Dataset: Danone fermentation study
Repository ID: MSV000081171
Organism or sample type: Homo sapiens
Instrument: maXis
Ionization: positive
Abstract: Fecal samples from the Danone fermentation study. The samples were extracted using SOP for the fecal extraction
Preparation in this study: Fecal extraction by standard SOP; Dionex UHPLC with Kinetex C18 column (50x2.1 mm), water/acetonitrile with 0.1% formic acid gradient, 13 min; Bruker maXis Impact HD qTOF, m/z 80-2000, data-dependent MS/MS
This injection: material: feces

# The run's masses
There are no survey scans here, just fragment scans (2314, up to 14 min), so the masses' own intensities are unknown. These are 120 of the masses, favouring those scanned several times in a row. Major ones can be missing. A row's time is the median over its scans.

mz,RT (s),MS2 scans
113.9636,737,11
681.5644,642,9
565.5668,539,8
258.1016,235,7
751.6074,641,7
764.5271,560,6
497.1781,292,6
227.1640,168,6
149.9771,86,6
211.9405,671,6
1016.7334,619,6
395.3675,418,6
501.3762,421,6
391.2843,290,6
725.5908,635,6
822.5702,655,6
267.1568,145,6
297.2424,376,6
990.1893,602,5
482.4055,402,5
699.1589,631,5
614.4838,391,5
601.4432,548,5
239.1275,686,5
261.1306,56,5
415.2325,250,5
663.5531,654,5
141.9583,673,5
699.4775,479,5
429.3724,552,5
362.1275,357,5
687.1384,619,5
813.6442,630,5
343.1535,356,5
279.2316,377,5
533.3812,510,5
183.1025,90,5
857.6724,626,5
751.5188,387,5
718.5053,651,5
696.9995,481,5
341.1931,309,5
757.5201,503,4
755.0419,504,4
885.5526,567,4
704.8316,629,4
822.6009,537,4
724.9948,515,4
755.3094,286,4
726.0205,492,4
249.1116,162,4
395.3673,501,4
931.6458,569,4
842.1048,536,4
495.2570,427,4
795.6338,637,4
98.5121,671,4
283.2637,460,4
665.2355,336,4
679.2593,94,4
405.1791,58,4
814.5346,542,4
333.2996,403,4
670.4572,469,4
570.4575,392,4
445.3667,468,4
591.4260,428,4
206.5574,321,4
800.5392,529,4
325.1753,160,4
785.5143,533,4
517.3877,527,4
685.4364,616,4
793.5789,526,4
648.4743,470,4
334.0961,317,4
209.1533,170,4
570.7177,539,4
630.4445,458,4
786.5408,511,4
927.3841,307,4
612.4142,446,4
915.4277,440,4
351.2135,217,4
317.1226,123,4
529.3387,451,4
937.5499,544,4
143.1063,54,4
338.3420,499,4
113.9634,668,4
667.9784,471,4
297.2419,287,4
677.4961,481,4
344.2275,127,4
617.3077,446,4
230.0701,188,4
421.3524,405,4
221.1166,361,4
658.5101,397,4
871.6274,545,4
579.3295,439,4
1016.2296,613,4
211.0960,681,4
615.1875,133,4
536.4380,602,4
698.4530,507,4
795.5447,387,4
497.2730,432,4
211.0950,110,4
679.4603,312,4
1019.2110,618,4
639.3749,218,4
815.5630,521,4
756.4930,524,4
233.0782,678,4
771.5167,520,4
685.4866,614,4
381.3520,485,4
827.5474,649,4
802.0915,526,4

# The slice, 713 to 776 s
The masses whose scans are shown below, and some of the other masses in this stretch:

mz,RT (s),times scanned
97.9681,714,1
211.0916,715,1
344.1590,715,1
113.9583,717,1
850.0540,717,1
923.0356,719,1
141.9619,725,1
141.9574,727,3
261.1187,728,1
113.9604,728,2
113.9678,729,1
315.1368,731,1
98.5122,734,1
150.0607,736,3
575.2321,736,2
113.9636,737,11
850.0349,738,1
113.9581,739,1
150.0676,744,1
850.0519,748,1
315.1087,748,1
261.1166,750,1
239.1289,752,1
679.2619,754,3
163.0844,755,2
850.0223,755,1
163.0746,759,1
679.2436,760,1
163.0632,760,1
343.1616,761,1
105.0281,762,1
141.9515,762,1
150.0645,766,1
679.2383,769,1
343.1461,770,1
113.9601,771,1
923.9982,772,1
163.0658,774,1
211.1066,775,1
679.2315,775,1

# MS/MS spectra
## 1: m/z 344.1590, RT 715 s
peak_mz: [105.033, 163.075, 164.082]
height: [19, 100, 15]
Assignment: Tentative composition C20H23O5+. What was isolated is the M+1 isotope of that ion. Confidence 0.57.

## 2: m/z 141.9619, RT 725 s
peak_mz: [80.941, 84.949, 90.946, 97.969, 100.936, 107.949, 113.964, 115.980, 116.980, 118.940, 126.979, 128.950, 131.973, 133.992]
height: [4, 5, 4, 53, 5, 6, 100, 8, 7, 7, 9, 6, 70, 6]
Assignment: Likely inorganic or metal-containing ion. Confidence 0.80.

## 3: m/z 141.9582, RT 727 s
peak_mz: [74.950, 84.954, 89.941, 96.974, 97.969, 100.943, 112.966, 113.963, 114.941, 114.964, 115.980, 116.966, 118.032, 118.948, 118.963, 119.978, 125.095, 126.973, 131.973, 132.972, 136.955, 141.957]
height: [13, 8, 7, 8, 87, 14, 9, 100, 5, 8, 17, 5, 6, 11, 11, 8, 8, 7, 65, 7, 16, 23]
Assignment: Likely inorganic or metal-containing ion. Confidence 0.80.

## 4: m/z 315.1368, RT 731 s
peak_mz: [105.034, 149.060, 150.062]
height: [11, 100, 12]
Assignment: Formula candidates: C14H23N2O4S+, score 0.31.

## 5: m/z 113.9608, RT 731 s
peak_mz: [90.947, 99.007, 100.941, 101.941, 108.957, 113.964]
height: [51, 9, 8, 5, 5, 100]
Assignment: Likely inorganic or metal-containing ion. Confidence 0.80.

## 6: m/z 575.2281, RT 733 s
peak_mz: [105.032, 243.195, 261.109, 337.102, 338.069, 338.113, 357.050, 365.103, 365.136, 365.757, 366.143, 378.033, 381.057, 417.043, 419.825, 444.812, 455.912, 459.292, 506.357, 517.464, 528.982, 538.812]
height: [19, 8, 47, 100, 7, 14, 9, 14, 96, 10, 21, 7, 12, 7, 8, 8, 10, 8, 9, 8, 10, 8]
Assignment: Tentative composition C31H36NaO9+. This scan alone may not settle the call. Confidence 0.68.
Peak formulas, by exact mass: m/z 381.057 C18H14NaO8+ | m/z 366.143 C20H23NaO5+• | m/z 365.103 C21H17O6+ | m/z 337.102 C18H18NaO5+ | m/z 261.109 C13H18NaO4+ | m/z 243.195 C14H27O3+ | m/z 105.032 C7H5O+

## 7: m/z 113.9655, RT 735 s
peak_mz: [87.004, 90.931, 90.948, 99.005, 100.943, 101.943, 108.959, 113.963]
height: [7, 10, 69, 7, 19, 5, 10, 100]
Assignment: Probably not a sample metabolite as such: iron adduct ion, FeC2H4NO+. Confidence 0.96.

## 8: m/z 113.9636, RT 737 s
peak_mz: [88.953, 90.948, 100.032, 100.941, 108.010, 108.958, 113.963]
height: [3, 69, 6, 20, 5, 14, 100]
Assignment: Likely inorganic or metal-containing ion. Confidence 0.80.

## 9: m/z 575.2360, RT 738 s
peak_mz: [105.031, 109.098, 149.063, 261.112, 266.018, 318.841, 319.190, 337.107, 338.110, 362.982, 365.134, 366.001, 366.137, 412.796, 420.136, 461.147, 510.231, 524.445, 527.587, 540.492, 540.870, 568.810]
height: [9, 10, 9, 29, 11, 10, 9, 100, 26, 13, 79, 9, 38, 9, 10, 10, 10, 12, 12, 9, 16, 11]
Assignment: Formula candidates: C30H36N2NaO8+, score 0.11.

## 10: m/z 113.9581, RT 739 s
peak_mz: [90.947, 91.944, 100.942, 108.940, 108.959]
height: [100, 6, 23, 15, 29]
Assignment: Likely inorganic or metal-containing ion. This scan alone may not settle the call. Confidence 0.68.

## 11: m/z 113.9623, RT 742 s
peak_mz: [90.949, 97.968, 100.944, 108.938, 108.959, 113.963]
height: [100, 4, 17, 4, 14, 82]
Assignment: Likely inorganic or metal-containing ion. This scan alone may not settle the call. Confidence 0.63.

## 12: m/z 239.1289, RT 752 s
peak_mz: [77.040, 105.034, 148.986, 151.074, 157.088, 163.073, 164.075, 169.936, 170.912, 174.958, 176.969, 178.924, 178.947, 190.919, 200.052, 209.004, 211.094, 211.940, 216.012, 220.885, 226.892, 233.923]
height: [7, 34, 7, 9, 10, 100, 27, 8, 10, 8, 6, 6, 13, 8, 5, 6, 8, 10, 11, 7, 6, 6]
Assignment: Composition C13H19O4+; not identified further. This scan alone may not settle the call. Some main peaks are unassigned, so the spectrum may be mixed.

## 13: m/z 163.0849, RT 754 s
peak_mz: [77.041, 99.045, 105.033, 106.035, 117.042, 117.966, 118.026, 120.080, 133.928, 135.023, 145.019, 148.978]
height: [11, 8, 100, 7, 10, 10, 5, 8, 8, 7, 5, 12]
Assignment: Precursor loses C2H6O to 117.042. Low-mass fragments fit 120.080 C8H10N+.

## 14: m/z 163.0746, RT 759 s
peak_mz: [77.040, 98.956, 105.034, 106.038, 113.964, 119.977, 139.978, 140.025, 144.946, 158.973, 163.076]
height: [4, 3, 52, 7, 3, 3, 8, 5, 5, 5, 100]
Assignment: Likely formula C10H10O2 ([M+H]+, ion C10H11O2+). This scan alone may not settle the call. Confidence 0.73.
Peak formulas, by exact mass: m/z 163.076 C10H11O2+ (precursor) | m/z 105.034 C7H5O+
Chance of each structure for C10H10O2 [M+H]+: Allyl benzoate, C=CCOC(=O)c1ccccc1 (11%) | Benzoylacetone, CC(=O)CC(=O)c1ccccc1 (9%) | 1-(7-methoxycyclohepta-1,3,4,6-tetraen-1-yl)ethanone, COC1=CC=C=CC=C1C(C)=O (6%) | [6-(2-methoxyethenyl)cyclohexa-2,4-dien-1-ylidene]methanone, COC=CC1C=CC=CC1=C=O (4%) | 1-hexa-1,3,5-triynoxybutan-2-ol, C#CC#CC#COCC(O)CC (4%) | other (66%)

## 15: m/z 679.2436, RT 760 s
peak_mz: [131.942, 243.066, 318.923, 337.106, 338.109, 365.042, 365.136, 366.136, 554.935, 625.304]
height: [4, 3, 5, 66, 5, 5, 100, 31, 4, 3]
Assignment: Tentative composition C35H35N8O5S+. This scan alone may not settle the call. Confidence 0.72.
Chance of each structure for C35H34N8O5S [M+H]+: [C-]#[N+]C(=Cc1cc2c(s1)-c1ccc(N(C)CCOC(=O)NCc3ccc(COc4nc(N)nc5nc[nH]c45)cc3)cc1C2(C)C)C(=O)OC (20%) | COC(=O)C(C#N)=Cc1cc2c(s1)-c1ccc(N(C)CCOC(=O)NCc3ccc(COc4nc(N)nc5nc[nH]c45)cc3)cc1C2(C)C (10%) | other (70%)

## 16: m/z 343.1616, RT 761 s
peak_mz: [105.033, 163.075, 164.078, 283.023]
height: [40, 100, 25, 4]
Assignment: Formula candidates: C14H23N4O6+, score 0.20.

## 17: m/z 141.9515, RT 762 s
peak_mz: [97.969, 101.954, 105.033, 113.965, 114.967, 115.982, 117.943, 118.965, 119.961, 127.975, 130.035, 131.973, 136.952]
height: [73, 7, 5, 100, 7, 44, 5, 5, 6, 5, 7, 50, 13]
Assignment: Likely inorganic or metal-containing ion. Confidence 0.80.

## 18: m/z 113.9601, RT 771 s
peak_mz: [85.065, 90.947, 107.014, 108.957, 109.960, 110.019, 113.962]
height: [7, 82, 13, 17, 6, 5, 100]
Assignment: Likely inorganic or metal-containing ion. This scan alone may not settle the call. Confidence 0.76.

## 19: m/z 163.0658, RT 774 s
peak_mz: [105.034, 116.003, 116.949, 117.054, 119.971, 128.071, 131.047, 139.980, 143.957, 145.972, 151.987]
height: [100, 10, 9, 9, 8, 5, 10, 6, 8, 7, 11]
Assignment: Unassigned.

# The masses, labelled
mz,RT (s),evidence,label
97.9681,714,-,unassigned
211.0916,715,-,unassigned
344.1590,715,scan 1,perhaps an isotope peak of C20H23O5+
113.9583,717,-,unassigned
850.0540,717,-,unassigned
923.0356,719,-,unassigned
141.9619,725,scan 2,probably an inorganic or metal-containing ion
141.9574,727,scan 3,probably an inorganic or metal-containing ion
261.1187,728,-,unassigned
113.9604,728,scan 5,probably an inorganic or metal-containing ion
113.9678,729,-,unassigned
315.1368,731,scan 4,unassigned
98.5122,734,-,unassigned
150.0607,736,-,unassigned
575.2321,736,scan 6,tentatively C31H36NaO9+
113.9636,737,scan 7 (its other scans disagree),probably an iron adduct ion
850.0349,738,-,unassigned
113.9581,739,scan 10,probably an inorganic or metal-containing ion
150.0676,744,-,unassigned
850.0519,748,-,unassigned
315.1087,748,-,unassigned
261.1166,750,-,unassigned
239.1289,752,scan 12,probably C13H19O4+ (the spectrum may be mixed)
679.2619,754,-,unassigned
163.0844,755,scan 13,unassigned
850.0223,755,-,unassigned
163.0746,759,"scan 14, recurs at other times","probably C10H10O2 [M+H]+ (perhaps background, or a peak's tail)"
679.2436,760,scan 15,tentatively C35H35N8O5S+
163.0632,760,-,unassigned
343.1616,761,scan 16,unassigned
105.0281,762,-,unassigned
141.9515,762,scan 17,probably an inorganic or metal-containing ion
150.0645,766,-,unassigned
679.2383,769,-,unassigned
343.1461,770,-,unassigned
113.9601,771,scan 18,probably an inorganic or metal-containing ion
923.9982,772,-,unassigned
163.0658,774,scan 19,unassigned
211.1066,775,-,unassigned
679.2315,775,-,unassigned